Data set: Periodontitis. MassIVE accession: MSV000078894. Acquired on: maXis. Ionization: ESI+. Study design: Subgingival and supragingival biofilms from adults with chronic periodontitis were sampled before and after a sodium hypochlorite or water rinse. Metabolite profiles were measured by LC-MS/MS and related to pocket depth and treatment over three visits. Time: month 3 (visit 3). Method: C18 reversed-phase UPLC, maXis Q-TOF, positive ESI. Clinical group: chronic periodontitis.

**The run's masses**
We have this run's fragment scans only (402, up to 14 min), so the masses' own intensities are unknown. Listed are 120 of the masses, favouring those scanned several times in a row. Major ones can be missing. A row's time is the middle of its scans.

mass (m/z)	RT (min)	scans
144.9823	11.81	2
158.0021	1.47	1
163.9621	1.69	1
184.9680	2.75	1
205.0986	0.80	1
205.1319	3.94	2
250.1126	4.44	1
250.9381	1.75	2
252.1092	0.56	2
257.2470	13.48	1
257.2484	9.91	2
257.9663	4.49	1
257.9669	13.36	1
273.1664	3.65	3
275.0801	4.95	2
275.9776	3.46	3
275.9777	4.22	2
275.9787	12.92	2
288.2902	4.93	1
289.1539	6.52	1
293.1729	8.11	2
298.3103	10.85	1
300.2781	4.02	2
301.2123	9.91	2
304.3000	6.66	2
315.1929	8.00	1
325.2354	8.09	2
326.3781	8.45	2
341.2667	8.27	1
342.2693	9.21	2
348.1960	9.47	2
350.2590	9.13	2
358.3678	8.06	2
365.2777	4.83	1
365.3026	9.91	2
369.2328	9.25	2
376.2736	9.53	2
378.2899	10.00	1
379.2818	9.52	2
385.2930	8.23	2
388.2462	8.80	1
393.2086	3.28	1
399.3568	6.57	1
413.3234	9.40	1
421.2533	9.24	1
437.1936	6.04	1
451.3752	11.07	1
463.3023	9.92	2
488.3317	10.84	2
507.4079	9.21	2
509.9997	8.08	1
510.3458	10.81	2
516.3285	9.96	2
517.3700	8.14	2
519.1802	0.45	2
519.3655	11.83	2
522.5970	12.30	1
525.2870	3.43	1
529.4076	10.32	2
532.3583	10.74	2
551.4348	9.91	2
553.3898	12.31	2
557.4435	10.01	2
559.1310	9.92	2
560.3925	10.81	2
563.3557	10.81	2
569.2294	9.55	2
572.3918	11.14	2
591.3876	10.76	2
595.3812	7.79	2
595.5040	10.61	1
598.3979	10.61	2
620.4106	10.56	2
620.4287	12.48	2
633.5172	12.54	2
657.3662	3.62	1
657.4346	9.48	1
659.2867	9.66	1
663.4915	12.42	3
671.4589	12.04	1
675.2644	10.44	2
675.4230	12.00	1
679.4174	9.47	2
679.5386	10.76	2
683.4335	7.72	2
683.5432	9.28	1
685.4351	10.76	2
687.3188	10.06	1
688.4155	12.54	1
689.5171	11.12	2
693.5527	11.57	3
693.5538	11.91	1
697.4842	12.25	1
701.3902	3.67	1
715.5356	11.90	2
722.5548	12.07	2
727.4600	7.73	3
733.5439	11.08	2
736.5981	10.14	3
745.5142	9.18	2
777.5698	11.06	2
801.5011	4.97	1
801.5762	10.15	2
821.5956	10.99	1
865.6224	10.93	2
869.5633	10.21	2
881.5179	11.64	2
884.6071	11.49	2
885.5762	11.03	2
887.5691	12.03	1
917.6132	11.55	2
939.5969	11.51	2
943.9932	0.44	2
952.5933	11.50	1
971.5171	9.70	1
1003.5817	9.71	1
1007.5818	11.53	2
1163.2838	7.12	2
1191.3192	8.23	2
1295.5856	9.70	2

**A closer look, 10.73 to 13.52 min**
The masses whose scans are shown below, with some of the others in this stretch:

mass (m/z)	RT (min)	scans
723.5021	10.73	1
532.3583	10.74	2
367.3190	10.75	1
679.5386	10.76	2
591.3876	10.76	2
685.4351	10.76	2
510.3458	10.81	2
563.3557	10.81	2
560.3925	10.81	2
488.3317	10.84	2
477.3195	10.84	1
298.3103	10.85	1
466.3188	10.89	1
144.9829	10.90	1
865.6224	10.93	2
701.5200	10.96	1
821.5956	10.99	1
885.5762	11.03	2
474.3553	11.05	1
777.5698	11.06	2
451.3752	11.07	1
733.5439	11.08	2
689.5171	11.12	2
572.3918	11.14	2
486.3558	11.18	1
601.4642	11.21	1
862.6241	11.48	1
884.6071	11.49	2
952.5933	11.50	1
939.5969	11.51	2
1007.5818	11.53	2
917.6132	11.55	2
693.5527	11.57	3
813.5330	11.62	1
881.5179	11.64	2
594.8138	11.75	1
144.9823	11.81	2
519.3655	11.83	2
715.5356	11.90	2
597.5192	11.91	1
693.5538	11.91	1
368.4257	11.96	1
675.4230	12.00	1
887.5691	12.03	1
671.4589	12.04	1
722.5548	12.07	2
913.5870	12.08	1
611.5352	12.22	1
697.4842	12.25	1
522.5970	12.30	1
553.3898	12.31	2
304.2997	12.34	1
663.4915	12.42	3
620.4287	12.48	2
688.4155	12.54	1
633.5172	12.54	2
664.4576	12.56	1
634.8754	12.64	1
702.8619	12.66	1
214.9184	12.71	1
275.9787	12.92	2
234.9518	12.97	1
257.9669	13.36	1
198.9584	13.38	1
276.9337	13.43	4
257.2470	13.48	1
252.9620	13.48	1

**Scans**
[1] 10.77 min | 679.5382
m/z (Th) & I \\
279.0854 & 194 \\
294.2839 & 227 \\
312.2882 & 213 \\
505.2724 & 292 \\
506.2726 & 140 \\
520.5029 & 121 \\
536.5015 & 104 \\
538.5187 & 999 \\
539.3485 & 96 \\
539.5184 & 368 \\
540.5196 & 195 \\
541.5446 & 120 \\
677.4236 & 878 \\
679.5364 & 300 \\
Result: Ion C36H76N2O7P+, likely [M+H]+ of C36H75N2O7P; structure open. (p = 0.82). Class: Organic phosphoric acids and derivatives.
Peak formulas, by exact mass:
- 312.2882 C19H38NO2+
- 538.5187 C34H68NO3+
- 539.5184 C33H67N2O3+
- 679.5364 precursor

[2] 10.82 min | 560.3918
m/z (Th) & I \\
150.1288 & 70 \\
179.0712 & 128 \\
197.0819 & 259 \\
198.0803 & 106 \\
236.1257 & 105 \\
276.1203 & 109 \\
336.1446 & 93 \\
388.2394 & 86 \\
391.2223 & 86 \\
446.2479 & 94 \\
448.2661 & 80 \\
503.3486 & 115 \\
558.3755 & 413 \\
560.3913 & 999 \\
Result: No confident formula. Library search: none.

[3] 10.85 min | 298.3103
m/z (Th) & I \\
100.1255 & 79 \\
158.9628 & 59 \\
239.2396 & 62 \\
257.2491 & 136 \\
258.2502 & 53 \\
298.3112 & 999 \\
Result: Ion formula probably C19H40NO+.

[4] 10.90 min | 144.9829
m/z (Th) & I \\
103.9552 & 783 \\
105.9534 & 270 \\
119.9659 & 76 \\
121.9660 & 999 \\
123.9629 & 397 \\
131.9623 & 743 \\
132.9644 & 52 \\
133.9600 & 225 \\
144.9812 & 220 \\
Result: Likely inorganic or metal-containing ion. (p = 0.80)

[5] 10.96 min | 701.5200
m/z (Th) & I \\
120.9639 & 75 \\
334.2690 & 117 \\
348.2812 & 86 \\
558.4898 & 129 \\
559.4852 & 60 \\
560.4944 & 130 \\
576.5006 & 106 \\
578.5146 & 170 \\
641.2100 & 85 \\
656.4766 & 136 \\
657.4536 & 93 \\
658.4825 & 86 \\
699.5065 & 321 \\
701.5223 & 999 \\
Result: Ion formula probably C36H75N2NaO7P+. This ion alone may not settle the call. (p = 0.85).
Peak formulas, by exact mass:
- 576.5006 C34H67NNaO4+
- 578.5146 C34H69NNaO4+
- 657.4536 C33H67N2NaO7P+ (loss of C3H8)
- 658.4825 C34H70NNaO7P+ (loss of C2H5N)
- 701.5223 precursor

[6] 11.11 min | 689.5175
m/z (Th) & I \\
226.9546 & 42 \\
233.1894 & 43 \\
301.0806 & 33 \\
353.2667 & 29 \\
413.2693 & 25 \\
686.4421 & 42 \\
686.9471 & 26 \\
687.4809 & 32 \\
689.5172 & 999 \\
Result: Ion formula probably C38H74O8P+. This scan alone may not settle the call.

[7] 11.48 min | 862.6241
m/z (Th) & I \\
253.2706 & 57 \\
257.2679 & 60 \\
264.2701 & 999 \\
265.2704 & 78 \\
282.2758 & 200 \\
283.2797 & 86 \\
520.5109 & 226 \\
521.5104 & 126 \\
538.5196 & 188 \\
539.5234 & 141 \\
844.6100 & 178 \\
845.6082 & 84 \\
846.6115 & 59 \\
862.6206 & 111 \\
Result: A weak lead: Hex2Cer 34:1;O2, C46H87NO13, [M+H]+. (p = 0.67).
Peak formulas, by exact mass:
- 264.2701 C18H34N+
- 520.5109 C34H66NO2+
- 538.5196 C34H68NO3+
- 844.6100 C46H86NO12+ (loss of H2O)
- 845.6082 C46H85O13+ (loss of NH3)
- 862.6206 precursor

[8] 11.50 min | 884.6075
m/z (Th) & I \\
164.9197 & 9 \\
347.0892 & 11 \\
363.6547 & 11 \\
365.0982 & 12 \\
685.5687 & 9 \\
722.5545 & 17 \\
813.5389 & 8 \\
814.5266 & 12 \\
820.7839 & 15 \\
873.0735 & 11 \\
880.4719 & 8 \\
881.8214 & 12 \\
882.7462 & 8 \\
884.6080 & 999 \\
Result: Appears at about the same time as scan 7, and together they fit one molecule, C46H87NO13, as [M+H]+ there and [M+Na]+ here. The ion is then C46H87NNaO13+.

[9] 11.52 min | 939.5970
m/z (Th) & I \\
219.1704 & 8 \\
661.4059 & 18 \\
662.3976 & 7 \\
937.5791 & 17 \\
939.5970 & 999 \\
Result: [M+Na]+ of C56H84O10, probably CC(C)(C)c1cc(CCC(=O)OCC(CO)(COC(=O)CCc2cc(C(C)(C)C)c(O)c(C(C)(C)C)c2)COC(=O)CCc2cc(C(C)(C)C)c(O)c(C(C)(C)C)c2)cc(C(C)(C)C)c1O. (p = 0.71).
Structure candidates for C56H84O10 [M+Na]+, most likely first:
- 0.71 CC(C)(C)c1cc(CCC(=O)OCC(CO)(COC(=O)CCc2cc(C(C)(C)C)c(O)c(C(C)(C)C)c2)COC(=O)CCc2cc(C(C)(C)C)c(O)c(C(C)(C)C)c2)cc(C(C)(C)C)c1O
- 0.29 something else
Peak formulas, by exact mass:
- 219.1704 C13H24NaO+
- 939.5970 precursor

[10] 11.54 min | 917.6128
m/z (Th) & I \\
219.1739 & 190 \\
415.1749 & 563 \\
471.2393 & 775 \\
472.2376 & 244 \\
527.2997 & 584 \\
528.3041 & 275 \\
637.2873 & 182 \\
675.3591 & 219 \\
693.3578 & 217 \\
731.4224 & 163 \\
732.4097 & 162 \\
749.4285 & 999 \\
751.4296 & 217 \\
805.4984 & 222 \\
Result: Appears at about the same time as scan 9, and the two masses fit one molecule, C56H84O10, as [M+Na]+ there and [M+H]+ here. Tentatively CC(C)(C)c1cc(CCC(=O)OCC(CO)(COC(=O)CCc2cc(C(C)(C)C)c(O)c(C(C)(C)C)c2)COC(=O)CCc2cc(C(C)(C)C)c(O)c(C(C)(C)C)c2)cc(C(C)(C)C)c1O (C56H84O10, [M+H]+). (p = 0.63).
Structure candidates for C56H84O10 [M+H]+, most likely first:
- 0.63 CC(C)(C)c1cc(CCC(=O)OCC(CO)(COC(=O)CCc2cc(C(C)(C)C)c(O)c(C(C)(C)C)c2)COC(=O)CCc2cc(C(C)(C)C)c(O)c(C(C)(C)C)c2)cc(C(C)(C)C)c1O
- 0.37 something else
Peak formulas, by exact mass:
- 219.1739 C15H23O+
- 415.1749 C23H27O7+
- 471.2393 C27H35O7+
- 527.2997 C31H43O7+
- 675.3591 C40H51O9+
- 693.3578 C40H53O10+
- 731.4224 C44H59O9+
- 749.4285 C44H61O10+
- 805.4984 C48H69O10+

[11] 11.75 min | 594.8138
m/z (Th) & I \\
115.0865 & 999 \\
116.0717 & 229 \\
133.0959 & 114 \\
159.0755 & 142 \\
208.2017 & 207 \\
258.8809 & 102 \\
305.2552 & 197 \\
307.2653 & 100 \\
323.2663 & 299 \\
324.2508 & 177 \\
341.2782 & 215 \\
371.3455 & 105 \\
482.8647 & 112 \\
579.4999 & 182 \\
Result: No confident formula. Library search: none.

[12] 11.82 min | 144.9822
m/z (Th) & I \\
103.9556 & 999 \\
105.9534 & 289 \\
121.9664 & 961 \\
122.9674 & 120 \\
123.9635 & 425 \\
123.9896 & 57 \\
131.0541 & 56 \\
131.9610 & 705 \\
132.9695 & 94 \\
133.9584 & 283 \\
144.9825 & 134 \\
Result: Likely inorganic or metal-containing ion. (p = 0.80)

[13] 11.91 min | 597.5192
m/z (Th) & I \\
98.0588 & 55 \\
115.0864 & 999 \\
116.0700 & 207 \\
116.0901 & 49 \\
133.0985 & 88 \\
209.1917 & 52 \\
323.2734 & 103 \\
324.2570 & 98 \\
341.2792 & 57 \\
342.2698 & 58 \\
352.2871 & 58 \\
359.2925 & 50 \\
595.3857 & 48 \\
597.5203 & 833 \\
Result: Ion C35H69N2O5+, likely [M+H]+ of C35H68N2O5; structure open. (p = 0.93). Class: Carboxylic acids and derivatives.
Structure candidates for C35H68N2O5 [M+H]+, most likely first:
- 0.19 CCCCCCCCCCCCCCCC(=O)OC(CCCCCCCCCCC)CC(=O)NC(CCCN)C(=O)O (in silico)
- 0.04 CCCCCCCCCCCCCCCC(=O)OC(CCCCCC)CCCCCCC(=O)NC(CCCN)C(=O)O
- 0.03 CCCCCCCCCCCCCCCC(=O)NCCCC(NC(=O)CC(O)CCCCCCCCCCC)C(=O)O (in silico)
- 0.74 something else
Peak formulas, by exact mass:
- 98.0588 C5H8NO+
- 115.0864 C5H11N2O+
- 116.0700 C5H10NO2+
- 133.0985 C5H13N2O2+
- 209.1917 C14H25O+
- 341.2792 C19H37N2O3+
- 352.2871 C21H38NO3+
- 359.2925 C19H39N2O4+
- 597.5203 precursor

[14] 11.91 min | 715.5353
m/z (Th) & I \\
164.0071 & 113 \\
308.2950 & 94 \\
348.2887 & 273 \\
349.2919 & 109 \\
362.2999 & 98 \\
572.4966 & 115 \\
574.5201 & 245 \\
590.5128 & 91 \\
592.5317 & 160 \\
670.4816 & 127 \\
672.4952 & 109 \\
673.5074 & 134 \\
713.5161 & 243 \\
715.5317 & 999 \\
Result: A weak lead: PE-Cer 35:0;O3, C37H77N2O7P, [M+Na]+. This ion alone may not settle the call. (p = 0.91).
Peak formulas, by exact mass:
- 574.5201 C35H69NNaO3+
- 590.5128 C35H69NNaO4+
- 592.5317 C35H71NNaO4+
- 670.4816 C35H70NNaO7P+ (loss of C2H7N)
- 672.4952 C35H72NNaO7P+ (loss of C2H5N)
- 715.5317 precursor

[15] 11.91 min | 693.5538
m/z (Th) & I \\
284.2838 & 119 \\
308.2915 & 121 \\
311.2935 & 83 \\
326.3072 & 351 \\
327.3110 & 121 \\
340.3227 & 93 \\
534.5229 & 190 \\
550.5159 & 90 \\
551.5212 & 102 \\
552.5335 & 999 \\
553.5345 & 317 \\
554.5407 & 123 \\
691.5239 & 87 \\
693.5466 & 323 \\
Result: Appears at about the same time as scan 14, and together they fit one molecule, C37H77N2O7P, as [M+Na]+ there and [M+H]+ here. A weak lead: PE-Cer 35:0;O3, C37H77N2O7P, [M+H]+. (p = 0.93).
Peak formulas, by exact mass:
- 311.2935 C20H39O2+
- 326.3072 C20H40NO2+
- 340.3227 C21H42NO2+
- 552.5335 C35H70NO3+

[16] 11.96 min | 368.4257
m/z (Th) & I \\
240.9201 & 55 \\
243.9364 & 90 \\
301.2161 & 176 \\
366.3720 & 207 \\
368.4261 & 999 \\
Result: Ion formula probably C25H54N+.

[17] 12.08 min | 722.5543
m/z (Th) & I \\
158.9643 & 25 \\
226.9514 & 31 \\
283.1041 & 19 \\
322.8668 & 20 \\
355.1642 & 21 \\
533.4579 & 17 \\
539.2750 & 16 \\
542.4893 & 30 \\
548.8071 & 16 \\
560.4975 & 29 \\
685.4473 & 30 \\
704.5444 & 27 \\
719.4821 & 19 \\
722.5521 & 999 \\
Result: The ion is C40H77NNaO8+. This ion alone may not settle the call.

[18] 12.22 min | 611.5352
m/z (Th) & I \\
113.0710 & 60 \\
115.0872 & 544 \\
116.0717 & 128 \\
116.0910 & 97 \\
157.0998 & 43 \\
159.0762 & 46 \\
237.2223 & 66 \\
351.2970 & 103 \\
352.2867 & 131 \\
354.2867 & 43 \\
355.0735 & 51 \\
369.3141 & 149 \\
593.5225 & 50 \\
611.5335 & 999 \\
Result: Ion C36H71N2O5+, likely [M+H]+ of C36H70N2O5; structure open. (p = 0.93).
Structure candidates for C36H70N2O5 [M+H]+, most likely first:
- 0.08 CCCCCCCCCCCCCC(CC(=O)NC(CCCN)C(=O)O)OC(=O)CCCCCCCCCCCC(C)C (in silico)
- 0.03 CCCCCCCCCCCCCCC(=O)OC(CCCCCCCCCCCCC)CC(=O)NC(CCCN)C(=O)O (in silico)
- 0.03 CC(C)CCCCCCCCCCCC(=O)OC(CCCCCCCCCCC(C)C)CC(=O)NC(CCCN)C(=O)O (in silico)
- 0.86 something else
Peak formulas, by exact mass:
- 113.0710 C5H9N2O+
- 115.0872 C5H11N2O+
- 116.0717 C5H10NO2+
- 157.0998 C12H13+
- 159.0762 C6H11N2O3+
- 237.2223 C16H29O+
- 352.2867 C21H38NO3+
- 369.3141 C21H41N2O3+
- 593.5225 C36H69N2O4+ (loss of H2O)
- 611.5335 precursor

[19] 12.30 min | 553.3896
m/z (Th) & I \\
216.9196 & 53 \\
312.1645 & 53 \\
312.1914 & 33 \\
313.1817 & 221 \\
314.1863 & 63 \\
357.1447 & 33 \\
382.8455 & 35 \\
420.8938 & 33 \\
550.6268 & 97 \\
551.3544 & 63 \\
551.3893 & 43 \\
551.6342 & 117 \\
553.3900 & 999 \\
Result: Ion formula probably C30H58NaO5S+. This scan alone may not settle the call.

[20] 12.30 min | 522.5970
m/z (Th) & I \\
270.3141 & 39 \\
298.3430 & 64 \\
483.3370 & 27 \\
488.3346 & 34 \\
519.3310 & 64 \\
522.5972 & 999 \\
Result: The ion is C36H76N+.

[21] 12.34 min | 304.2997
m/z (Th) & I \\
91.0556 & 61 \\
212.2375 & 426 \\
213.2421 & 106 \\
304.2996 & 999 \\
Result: [M]+ of C21H38N: Benzododecinium, CCCCCCCCCCCC[N+](C)(C)Cc1ccccc1, or an isomer much like it. (p = 0.97). Class: Benzene and substituted derivatives.
Peak formulas, by exact mass:
- 91.0556 C7H7+
- 212.2375 C14H30N+ (loss of C7H8)
- 304.2996 precursor

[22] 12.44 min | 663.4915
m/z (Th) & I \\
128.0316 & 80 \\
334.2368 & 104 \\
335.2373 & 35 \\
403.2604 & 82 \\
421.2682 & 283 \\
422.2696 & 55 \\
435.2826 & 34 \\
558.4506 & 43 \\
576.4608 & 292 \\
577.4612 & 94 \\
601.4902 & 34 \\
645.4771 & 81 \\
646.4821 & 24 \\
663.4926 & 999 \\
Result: Tentatively Topostin D (D640), CCCCCCCCCCCCCC(CC(=O)NCC(=O)NC(CO)C(=O)O)OC(=O)CCCCCCCCCCCC(C)C or a related isomer (C36H68N2O7, [M+Na]+). (p = 0.52). Class: Carboxylic acids and derivatives.
Peak formulas, by exact mass:
- 128.0316 C3H7NNaO3+
- 403.2604 C21H36N2NaO4+
- 421.2682 C21H38N2NaO5+
- 435.2826 C22H40N2NaO5+
- 601.4902 C35H66N2NaO4+ (loss of CH2O3)
- 645.4771 C36H66N2NaO6+ (loss of H2O)
- 663.4926 precursor

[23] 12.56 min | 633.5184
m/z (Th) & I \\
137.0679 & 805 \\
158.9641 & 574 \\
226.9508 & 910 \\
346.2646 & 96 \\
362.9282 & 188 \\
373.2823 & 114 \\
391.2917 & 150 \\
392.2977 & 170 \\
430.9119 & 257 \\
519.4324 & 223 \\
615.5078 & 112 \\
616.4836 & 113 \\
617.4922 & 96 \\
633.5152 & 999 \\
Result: The ion is C36H70N2NaO5+. This ion alone may not settle the call.

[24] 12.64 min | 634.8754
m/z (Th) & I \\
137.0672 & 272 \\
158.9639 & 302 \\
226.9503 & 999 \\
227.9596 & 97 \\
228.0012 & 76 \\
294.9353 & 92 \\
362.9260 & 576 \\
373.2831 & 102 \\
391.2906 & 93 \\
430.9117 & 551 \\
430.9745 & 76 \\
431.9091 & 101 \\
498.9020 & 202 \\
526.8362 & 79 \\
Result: Likely salt cluster ion. (p = 0.80)

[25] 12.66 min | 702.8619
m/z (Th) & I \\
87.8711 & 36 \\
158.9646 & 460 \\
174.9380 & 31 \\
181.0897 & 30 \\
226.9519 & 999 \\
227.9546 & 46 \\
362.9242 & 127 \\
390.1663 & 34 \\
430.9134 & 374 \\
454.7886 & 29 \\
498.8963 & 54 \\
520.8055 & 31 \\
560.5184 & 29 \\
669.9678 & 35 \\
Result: Likely salt cluster ion. (p = 0.91)

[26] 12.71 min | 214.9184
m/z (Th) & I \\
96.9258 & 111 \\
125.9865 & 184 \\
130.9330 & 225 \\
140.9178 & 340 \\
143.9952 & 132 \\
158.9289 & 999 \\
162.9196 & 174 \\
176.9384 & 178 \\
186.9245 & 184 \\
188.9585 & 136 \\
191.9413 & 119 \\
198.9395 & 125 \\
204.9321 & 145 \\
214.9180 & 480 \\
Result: Mass differences fit CO to 186.9245, C2H2O3 to 140.9178. No confident formula. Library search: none.

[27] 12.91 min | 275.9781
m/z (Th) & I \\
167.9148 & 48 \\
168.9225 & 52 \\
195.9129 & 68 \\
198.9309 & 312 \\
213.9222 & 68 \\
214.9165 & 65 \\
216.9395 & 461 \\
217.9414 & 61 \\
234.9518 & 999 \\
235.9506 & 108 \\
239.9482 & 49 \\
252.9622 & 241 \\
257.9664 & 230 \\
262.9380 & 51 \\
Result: Likely inorganic or metal-containing ion. (p = 0.80)

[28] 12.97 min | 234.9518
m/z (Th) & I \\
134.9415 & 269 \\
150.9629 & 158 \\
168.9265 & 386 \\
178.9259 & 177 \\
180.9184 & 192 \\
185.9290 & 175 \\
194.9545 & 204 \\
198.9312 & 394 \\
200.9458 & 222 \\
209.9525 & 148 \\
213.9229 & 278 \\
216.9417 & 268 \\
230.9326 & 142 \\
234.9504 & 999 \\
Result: Mass differences fit H2O to 216.9417, 2 H2O to 198.9312. No confident formula. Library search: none.

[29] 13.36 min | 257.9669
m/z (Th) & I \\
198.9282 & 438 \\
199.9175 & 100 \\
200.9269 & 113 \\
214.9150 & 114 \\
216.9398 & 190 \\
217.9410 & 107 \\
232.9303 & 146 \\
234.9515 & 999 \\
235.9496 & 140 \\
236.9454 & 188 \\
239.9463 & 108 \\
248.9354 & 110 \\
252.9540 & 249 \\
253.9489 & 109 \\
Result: Likely inorganic or metal-containing ion. (p = 0.80)

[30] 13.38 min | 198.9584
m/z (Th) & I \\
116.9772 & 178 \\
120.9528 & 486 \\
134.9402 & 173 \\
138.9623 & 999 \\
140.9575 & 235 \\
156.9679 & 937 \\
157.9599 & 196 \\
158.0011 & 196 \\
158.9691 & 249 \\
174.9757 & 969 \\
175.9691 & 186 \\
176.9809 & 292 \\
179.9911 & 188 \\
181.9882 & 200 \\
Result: Likely inorganic or metal-containing ion. (p = 0.80)

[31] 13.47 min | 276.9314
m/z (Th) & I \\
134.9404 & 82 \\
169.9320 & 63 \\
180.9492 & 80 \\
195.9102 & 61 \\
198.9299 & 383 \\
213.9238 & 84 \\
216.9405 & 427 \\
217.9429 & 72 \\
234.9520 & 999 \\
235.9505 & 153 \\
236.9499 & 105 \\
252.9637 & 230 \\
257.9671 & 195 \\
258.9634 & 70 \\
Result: Likely inorganic or metal-containing ion. (p = 0.80)

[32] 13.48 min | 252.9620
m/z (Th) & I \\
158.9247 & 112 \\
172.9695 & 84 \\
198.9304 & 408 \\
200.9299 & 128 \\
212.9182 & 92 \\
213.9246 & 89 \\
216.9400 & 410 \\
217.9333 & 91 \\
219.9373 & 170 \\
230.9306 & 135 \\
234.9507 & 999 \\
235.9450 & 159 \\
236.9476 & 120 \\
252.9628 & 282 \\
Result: Likely inorganic or metal-containing ion. This scan alone may not settle the call. (p = 0.76)

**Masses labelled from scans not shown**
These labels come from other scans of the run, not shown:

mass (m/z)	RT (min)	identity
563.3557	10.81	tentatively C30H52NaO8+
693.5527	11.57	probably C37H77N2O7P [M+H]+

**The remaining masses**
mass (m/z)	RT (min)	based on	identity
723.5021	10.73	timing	probably [M+2Na-H]+ of the molecule that gives 679.5386 (C36H75N2O7P)
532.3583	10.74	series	probably an ethoxylated polymer, in a series with steps of C2H4O
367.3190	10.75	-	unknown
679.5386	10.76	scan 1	probably C36H75N2O7P [M+H]+
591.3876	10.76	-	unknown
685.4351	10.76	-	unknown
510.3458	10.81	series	probably an ethoxylated polymer, in a series with steps of C2H4O
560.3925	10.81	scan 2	unknown
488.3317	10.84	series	probably an ethoxylated polymer, in a series with steps of C2H4O
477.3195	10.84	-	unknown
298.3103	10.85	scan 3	tentatively C19H40NO+
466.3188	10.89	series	probably an ethoxylated polymer, in a series with steps of C2H4O
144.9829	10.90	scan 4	probably an inorganic or metal-containing ion
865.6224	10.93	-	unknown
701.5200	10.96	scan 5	tentatively C36H75N2NaO7P+
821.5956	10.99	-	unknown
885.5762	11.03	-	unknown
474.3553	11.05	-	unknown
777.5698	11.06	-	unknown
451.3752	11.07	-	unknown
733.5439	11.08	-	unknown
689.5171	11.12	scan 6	tentatively C38H74O8P+
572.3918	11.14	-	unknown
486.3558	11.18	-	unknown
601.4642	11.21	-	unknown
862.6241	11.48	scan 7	tentatively Hex2Cer 34:1;O2, C46H87NO13 [M+H]+
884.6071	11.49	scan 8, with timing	probably [M+Na]+ of the molecule that gives 862.6241 (tentatively Hex2Cer 34:1;O2)
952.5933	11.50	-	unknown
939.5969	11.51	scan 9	likely CC(C)(C)c1cc(CCC(=O)OCC(CO)(COC(=O)CCc2cc(C(C)(C)C)c(O)c(C(C)(C)C)c2)COC(=O)CCc2cc(C(C)(C)C)c(O)c(C(C)(C)C)c2)cc(C(C)(C)C)c1O, C56H84O10 [M+Na]+, usually a lab contaminant
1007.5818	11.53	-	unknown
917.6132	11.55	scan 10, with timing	probably [M+H]+ of the molecule that gives 939.5969 (C56H84O10), usually a lab contaminant
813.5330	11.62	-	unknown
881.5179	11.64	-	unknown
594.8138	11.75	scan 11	unknown
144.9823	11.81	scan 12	probably an inorganic or metal-containing ion
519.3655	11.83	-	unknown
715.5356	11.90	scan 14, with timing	probably [M+Na]+ of the molecule that gives 693.5538 (tentatively PE-Cer 35:0;O3)
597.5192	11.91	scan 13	probably C35H68N2O5 [M+H]+
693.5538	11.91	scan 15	tentatively PE-Cer 35:0;O3, C37H77N2O7P [M+H]+
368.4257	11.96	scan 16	tentatively C25H54N+
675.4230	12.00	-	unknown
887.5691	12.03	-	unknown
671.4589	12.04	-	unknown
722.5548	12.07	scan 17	probably C40H77NNaO8+
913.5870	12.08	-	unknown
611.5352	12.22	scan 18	probably C36H70N2O5 [M+H]+
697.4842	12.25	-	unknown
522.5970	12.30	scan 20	probably C36H76N+
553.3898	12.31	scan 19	tentatively C30H58NaO5S+
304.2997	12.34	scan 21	Benzododecinium or an isomer, C21H38N [M]+, usually a lab contaminant
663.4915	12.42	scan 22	tentatively Topostin D (D640) or an isomer, C36H68N2O7 [M+Na]+
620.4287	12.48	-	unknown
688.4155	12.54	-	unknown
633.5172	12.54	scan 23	probably C36H70N2NaO5+
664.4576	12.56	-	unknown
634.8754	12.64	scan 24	probably a salt cluster ion
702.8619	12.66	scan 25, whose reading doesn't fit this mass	unknown
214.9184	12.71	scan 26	unknown
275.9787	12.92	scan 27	probably an inorganic or metal-containing ion
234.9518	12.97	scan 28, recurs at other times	unknown (perhaps background, or a peak's tail)
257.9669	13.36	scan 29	probably an inorganic or metal-containing ion
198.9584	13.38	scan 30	probably an inorganic or metal-containing ion
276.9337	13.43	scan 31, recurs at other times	probably an inorganic or metal-containing ion (perhaps background, or a peak's tail)
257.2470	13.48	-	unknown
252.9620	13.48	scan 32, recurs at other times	probably an inorganic or metal-containing ion (perhaps background, or a peak's tail)

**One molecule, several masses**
- At 10.76 min, 2 masses probably come from one molecule, C36H75N2O7P: 679.5386 [M+H]+ and 723.5021 [M+2Na-H]+.
- At 11.48 min, 2 masses probably come from one molecule, tentatively Hex2Cer 34:1;O2 (C46H87NO13): 862.6241 [M+H]+ and 884.6071 [M+Na]+.
- At 11.51 min, 2 masses probably come from one molecule, likely CC(C)(C)c1cc(CCC(=O)OCC(CO)(COC(=O)CCc2cc(C(C)(C)C)c(O)c(C(C)(C)C)c2)COC(=O)CCc2cc(C(C)(C)C)c(O)c(C(C)(C)C)c2)cc(C(C)(C)C)c1O (C56H84O10), usually a lab contaminant: 939.5969 [M+Na]+ and 917.6132 [M+H]+.
- At 11.91 min, 2 masses probably come from one molecule, tentatively PE-Cer 35:0;O3 (C37H77N2O7P): 693.5538 [M+H]+ and 715.5356 [M+Na]+.